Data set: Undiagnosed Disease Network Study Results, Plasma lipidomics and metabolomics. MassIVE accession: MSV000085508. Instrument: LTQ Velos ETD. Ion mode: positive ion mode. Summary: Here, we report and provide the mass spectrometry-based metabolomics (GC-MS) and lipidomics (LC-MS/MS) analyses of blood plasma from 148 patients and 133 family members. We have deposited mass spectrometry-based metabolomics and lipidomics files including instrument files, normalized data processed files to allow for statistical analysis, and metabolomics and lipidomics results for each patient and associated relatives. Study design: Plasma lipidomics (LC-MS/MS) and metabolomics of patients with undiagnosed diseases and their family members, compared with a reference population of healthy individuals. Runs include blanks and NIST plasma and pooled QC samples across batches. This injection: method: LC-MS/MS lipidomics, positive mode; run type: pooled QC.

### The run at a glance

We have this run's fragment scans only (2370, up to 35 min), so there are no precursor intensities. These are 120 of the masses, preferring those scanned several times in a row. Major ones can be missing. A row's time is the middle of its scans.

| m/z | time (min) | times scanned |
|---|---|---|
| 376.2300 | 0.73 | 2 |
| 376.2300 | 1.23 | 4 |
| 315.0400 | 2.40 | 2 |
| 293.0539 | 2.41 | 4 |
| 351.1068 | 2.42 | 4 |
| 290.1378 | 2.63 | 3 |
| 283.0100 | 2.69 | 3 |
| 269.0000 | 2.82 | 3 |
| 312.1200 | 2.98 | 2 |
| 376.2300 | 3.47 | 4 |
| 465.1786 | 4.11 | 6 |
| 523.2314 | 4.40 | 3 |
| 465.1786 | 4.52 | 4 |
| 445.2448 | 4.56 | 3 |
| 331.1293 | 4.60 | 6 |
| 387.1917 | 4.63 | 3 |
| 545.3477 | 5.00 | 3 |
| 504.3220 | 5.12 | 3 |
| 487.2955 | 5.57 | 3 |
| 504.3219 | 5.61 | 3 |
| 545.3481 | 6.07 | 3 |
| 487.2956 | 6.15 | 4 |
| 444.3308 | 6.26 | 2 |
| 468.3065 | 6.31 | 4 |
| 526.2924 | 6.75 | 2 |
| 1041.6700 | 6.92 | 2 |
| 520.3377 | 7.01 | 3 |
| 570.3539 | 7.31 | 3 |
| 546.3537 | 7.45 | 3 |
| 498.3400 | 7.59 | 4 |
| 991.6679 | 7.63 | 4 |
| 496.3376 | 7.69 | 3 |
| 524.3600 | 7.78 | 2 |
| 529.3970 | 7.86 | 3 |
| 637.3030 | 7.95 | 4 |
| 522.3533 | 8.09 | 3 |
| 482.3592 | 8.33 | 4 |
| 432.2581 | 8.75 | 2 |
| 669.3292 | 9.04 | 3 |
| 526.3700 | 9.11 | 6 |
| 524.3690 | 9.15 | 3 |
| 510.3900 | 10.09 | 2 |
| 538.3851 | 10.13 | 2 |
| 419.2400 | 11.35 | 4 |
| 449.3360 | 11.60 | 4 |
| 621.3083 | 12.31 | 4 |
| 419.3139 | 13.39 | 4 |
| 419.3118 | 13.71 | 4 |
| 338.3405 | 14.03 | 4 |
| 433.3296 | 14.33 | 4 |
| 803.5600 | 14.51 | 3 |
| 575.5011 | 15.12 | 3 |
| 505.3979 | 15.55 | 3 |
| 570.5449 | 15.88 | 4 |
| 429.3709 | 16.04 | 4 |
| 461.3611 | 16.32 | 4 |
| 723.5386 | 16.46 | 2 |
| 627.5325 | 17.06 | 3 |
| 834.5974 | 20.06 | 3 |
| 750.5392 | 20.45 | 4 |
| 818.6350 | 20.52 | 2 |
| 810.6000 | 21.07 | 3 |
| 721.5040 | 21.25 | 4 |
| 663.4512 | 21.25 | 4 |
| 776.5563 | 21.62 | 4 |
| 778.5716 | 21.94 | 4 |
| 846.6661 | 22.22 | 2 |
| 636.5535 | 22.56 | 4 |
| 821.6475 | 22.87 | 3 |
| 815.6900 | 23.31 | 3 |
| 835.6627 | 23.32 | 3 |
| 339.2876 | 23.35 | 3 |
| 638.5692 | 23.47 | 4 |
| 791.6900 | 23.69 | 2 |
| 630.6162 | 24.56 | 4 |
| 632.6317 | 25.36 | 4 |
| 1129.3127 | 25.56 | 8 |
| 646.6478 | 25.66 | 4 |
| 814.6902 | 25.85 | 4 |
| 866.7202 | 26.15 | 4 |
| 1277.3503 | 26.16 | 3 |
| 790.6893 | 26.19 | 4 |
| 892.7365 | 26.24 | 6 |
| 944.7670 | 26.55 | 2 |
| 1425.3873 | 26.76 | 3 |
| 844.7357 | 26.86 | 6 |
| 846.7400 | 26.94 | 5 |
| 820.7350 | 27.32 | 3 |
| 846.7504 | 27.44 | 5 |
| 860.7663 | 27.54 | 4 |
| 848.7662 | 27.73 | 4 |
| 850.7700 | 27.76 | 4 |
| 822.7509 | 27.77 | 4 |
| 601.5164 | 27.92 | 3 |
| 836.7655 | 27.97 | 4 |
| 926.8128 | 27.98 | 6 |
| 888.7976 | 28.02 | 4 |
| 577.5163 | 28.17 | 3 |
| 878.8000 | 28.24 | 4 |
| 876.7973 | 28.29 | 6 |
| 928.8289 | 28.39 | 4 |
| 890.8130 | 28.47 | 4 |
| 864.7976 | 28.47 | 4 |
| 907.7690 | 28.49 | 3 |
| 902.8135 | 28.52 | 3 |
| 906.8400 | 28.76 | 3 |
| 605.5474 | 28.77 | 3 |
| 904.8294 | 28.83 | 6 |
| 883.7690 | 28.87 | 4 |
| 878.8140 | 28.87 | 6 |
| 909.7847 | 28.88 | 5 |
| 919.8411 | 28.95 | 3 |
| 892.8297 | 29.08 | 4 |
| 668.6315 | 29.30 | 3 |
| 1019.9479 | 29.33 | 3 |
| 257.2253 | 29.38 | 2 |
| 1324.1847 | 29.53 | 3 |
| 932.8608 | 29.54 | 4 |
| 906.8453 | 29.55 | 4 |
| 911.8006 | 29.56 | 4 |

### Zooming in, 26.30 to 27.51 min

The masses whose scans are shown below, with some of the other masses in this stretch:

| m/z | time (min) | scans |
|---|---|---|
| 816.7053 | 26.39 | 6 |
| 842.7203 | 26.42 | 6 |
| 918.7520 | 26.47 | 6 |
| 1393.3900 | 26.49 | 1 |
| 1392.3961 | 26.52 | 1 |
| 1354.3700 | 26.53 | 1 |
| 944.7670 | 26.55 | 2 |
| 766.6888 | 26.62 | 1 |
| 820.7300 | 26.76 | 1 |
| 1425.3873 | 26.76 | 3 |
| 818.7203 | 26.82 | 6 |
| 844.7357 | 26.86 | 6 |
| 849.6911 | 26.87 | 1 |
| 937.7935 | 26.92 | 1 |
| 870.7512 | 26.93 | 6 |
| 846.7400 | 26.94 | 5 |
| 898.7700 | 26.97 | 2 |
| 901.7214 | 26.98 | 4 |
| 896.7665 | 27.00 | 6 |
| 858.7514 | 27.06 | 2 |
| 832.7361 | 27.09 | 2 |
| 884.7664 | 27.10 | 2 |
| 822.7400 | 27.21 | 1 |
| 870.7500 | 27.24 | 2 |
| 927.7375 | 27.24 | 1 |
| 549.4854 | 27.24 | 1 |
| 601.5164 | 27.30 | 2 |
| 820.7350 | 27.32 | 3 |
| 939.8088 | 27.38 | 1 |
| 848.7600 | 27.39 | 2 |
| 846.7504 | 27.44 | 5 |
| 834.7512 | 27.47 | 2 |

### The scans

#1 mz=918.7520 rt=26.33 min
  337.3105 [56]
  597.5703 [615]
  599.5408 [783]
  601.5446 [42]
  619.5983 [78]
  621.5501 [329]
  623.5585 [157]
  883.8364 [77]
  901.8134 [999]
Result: Ion formula probably C59H100NO6+. A better scan would help confirm this.

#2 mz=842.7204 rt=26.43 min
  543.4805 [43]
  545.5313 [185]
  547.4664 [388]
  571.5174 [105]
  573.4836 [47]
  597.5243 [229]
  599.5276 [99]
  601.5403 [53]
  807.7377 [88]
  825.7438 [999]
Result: Fragments: 601.5403 C36H73O6+, 597.5243 C40H69O3+. Ion formula C53H96NO6+; adduct and structure open. Much of the strong signal is not assigned to this ion.

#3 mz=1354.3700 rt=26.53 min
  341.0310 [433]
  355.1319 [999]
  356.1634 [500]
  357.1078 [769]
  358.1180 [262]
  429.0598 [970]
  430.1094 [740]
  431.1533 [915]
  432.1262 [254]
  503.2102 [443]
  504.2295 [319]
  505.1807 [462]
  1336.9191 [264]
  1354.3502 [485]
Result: Likely siloxane background ion. A better scan would help confirm this. Confidence 0.88.

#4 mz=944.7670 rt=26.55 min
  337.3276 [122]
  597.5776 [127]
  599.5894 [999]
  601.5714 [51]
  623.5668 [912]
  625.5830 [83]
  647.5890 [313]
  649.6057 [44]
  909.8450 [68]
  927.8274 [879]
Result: Ion formula probably C61H102NO6+. A better scan would help confirm this.

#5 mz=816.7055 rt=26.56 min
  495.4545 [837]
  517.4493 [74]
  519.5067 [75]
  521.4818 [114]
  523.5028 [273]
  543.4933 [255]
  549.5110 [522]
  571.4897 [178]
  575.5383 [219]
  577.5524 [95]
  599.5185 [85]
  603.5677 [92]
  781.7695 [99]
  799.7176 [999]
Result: Assigned ions: 575.5383 C38H71O3+, 495.4545 C35H59O+. Ion formula probably C51H94NO6+. Confidence 0.77. Likely class: Glycerolipids.

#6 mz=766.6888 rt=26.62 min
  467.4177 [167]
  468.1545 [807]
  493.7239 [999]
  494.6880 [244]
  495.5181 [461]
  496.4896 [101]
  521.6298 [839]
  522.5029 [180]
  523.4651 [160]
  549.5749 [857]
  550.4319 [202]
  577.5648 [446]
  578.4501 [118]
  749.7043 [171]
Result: Ion formula probably C47H92NO6+. Much of the strong signal is not assigned to this ion.

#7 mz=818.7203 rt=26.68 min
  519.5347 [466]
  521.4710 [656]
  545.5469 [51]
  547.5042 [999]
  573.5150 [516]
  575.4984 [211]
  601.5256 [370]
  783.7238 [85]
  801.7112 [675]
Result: Ion formula C51H96NO6+; adduct and structure open.

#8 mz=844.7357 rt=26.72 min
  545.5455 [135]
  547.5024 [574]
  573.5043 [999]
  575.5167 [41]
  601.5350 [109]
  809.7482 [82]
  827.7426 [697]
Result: Ion formula C53H98NO6+; adduct and structure open. A better scan would help confirm this.

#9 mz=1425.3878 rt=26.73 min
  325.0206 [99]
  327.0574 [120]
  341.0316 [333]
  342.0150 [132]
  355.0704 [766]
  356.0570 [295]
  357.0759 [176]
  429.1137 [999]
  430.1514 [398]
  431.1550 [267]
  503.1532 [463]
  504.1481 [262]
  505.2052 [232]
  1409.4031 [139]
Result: Likely siloxane background ion. A better scan would help confirm this. Confidence 0.93.

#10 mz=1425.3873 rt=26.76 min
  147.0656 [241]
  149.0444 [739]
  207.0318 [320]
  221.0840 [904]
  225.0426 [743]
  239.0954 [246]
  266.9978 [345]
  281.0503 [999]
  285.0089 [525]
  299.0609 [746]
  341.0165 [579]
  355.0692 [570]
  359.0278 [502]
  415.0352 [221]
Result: By mass alone: 149.0444 C5H9O5+. No formula scored well. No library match.

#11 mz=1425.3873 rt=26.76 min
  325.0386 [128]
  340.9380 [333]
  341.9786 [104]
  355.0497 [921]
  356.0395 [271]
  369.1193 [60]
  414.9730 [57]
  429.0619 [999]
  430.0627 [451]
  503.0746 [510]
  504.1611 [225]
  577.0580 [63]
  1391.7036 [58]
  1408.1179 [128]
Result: Likely siloxane background ion. A better scan would help confirm this. Confidence 0.93.

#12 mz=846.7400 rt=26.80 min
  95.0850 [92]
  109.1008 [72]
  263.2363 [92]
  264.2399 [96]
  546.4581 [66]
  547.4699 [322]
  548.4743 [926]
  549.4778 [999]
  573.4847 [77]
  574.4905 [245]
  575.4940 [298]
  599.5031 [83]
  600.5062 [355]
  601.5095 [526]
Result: Ion formula probably C53H98NO6+. What was isolated is the M+2 isotope of that ion.

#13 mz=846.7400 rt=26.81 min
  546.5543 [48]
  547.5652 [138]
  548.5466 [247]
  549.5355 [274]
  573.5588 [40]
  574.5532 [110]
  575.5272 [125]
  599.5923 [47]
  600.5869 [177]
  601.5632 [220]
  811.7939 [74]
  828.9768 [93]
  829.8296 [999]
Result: Ion formula probably C53H98NO6+. What was isolated is the M+2 isotope of that ion.

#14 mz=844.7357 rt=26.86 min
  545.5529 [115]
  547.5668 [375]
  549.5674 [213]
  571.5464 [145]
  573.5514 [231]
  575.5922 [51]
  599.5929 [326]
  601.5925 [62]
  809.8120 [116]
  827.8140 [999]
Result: Ion formula probably C53H98NO6+.

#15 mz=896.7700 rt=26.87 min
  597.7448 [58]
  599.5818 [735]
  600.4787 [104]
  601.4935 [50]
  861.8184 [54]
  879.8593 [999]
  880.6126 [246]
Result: Ion formula probably C57H102NO6+. Much of the strong signal is not assigned to this ion.

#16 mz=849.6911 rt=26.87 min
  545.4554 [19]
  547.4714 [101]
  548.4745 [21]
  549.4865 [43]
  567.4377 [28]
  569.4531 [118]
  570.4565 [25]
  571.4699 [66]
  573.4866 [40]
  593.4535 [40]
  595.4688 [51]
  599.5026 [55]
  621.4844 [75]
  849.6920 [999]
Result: Fragments: 621.4844 C39H66NaO4+, 599.5026 C39H67O4+, 549.4865 C35H65O4+, 547.4714 C35H63O4+. Ion formula probably C53H94NaO6+.

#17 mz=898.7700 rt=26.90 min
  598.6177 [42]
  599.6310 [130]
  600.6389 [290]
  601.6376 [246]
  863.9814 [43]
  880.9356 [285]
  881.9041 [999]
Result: Ion formula probably C57H102NO6+. What was isolated is the M+2 isotope of that ion.

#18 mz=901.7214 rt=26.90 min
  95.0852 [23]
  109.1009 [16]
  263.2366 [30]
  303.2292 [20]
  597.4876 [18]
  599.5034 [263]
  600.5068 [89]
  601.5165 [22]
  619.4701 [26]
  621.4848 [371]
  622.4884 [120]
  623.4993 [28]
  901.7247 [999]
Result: Fragment formulas: 599.5034 C39H67O4+, 597.4876 C39H65O4+, 303.2292 C18H32NaO2+, 263.2366 C18H31O+, 109.1009 C8H13+, 95.0852 C7H11+. Ion formula probably C57H98NaO6+.

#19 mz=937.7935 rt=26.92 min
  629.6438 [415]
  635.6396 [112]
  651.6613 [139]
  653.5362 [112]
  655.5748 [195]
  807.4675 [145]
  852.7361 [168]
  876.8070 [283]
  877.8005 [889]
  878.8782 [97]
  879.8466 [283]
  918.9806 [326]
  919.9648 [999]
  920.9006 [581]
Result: Ion formula probably C59H105N2O6+. This ion alone may not settle the call.

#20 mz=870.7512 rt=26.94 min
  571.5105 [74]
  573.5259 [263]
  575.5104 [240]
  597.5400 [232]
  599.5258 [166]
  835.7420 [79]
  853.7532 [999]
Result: Ion formula probably C55H100NO6+.

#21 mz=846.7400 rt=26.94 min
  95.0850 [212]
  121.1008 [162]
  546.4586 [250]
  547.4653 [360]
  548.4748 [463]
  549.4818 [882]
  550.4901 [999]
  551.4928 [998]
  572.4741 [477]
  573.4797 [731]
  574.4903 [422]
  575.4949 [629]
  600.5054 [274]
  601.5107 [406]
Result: Ion formula C53H98NO6+; adduct and structure open. What was isolated is the M+2 isotope of that ion.

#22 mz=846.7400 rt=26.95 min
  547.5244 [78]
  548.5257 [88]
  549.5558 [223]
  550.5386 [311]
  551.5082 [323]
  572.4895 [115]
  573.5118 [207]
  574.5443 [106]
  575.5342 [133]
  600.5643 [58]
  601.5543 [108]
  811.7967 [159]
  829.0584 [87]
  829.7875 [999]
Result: Ion formula probably C53H98NO6+. What was isolated is the M+2 isotope of that ion.

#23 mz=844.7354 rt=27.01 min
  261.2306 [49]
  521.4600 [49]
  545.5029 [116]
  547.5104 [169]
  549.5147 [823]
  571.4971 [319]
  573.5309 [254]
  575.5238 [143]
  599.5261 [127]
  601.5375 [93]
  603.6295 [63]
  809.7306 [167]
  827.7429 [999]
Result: Assigned ions: 601.5375 C36H73O6+, 575.5238 C34H71O6+. Ion formula probably C53H98NO6+.

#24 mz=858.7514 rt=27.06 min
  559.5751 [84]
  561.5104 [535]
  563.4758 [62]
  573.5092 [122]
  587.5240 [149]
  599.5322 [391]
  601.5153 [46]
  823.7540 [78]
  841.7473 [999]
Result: Ion formula probably C54H100NO6+. Confidence 0.64.

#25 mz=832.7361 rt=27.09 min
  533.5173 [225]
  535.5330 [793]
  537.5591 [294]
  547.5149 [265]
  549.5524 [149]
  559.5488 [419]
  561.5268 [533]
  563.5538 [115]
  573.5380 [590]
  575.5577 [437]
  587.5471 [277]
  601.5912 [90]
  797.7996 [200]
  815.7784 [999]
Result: Assigned ions: 601.5912 C41H77O2+, 537.5591 C36H73O2+. Ion formula probably C52H98NO6+.

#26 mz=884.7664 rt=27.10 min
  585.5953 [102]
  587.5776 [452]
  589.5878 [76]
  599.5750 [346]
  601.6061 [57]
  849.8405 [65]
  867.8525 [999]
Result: Assigned product ions: 599.5750 C41H75O2+, 589.5878 C40H77O2+, 585.5953 C41H77O+. Ion formula probably C56H102NO6+. Much of the strong signal is not assigned to this ion.

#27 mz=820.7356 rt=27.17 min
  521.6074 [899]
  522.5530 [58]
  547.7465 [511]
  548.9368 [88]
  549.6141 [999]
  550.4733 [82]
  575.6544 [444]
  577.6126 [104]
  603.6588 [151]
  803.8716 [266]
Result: Ion formula probably C51H98NO6+.

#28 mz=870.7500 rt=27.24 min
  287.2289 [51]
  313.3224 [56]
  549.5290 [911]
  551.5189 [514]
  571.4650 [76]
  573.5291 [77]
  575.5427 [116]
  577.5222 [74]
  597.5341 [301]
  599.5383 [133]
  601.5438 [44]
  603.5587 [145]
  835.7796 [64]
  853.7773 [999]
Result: Assigned ions: 599.5383 C40H71O3+, 551.5189 C39H67O+. Ion formula probably C55H100NO6+.

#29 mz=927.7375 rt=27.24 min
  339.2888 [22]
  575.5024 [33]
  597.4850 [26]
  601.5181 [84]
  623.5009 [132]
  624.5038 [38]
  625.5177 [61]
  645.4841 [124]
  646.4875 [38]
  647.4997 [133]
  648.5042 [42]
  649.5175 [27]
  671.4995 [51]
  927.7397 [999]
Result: Assigned product ions: 625.5177 C41H69O4+, 601.5181 C39H69O4+. Ion formula probably C59H100NaO6+.

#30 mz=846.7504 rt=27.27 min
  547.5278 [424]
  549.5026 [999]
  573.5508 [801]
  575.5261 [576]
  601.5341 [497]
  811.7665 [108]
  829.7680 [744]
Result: Ion formula C53H100NO6+; adduct and structure open. A better scan would help confirm this. Much of the strong signal is not assigned to this ion.

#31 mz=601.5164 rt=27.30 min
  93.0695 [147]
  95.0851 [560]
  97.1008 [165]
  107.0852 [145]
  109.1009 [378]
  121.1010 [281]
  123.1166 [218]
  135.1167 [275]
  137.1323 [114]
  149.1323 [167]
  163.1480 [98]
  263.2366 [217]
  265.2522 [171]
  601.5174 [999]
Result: Assigned ions: 109.1009 C8H13+, 95.0851 C7H11+. Ion formula probably C39H69O4+. Confidence 0.85.

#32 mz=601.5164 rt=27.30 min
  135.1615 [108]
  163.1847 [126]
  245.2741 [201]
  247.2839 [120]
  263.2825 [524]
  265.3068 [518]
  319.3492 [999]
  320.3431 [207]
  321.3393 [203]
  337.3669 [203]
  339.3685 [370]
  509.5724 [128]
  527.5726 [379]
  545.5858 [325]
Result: Ion formula probably C39H69O4+. A better scan would help confirm this.

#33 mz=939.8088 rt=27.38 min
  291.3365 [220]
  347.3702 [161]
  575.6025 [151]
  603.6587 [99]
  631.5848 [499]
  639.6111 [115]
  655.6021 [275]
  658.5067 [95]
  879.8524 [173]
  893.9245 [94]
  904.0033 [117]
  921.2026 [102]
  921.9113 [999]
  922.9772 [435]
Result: Ion formula probably C59H107N2O6+. This ion alone may not settle the call.

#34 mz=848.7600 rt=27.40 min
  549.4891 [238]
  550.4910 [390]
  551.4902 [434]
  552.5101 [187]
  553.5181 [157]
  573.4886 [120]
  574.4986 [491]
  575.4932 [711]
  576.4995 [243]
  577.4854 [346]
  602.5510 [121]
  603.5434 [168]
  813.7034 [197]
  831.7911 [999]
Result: Ion formula probably C53H100NO6+. What was isolated is the M+2 isotope of that ion.

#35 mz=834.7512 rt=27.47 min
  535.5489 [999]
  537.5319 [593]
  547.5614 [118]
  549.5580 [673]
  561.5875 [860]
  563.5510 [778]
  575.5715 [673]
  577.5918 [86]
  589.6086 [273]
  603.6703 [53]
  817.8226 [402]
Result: Ion formula probably C52H100NO6+. A better scan would help confirm this.

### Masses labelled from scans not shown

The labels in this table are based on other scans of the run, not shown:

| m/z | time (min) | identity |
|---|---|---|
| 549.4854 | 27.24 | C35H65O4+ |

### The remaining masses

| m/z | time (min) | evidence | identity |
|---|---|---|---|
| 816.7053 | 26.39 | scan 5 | tentatively C51H94NO6+ |
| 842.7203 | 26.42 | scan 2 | probably C53H96NO6+ (the spectrum may be mixed) |
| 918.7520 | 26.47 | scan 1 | tentatively C59H100NO6+ |
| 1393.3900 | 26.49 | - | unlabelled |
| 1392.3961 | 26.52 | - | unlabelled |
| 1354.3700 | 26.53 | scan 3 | probably a siloxane background ion |
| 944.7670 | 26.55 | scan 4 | tentatively C61H102NO6+ |
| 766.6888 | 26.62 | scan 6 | tentatively C47H92NO6+ (the spectrum may be mixed) |
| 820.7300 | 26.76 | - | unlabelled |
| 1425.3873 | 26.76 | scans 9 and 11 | probably a siloxane background ion |
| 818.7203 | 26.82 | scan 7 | probably C51H96NO6+ |
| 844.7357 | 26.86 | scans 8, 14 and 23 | probably C53H98NO6+ |
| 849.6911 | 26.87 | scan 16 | tentatively C53H94NaO6+ |
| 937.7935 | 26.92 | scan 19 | tentatively C59H105N2O6+ |
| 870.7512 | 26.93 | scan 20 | tentatively C55H100NO6+ |
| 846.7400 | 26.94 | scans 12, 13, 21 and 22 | perhaps an isotope peak of C53H98NO6+ |
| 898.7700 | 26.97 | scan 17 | perhaps an isotope peak of C57H102NO6+ |
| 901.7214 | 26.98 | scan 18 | tentatively C57H98NaO6+ |
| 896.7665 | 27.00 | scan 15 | tentatively C57H102NO6+ (the spectrum may be mixed) |
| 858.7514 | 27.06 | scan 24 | tentatively C54H100NO6+ |
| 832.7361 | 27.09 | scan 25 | tentatively C52H98NO6+ |
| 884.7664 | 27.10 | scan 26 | tentatively C56H102NO6+ (the spectrum may be mixed) |
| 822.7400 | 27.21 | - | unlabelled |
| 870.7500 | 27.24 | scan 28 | tentatively C55H100NO6+ |
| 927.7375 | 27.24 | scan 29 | tentatively C59H100NaO6+ |
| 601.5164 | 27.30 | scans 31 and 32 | tentatively C39H69O4+ |
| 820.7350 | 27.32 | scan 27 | tentatively C51H98NO6+ |
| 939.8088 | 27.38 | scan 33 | tentatively C59H107N2O6+ |
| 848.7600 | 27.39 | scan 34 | perhaps an isotope peak of C53H100NO6+ |
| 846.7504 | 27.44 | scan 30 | probably C53H100NO6+ (the spectrum may be mixed) |
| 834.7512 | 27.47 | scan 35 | tentatively C52H100NO6+ |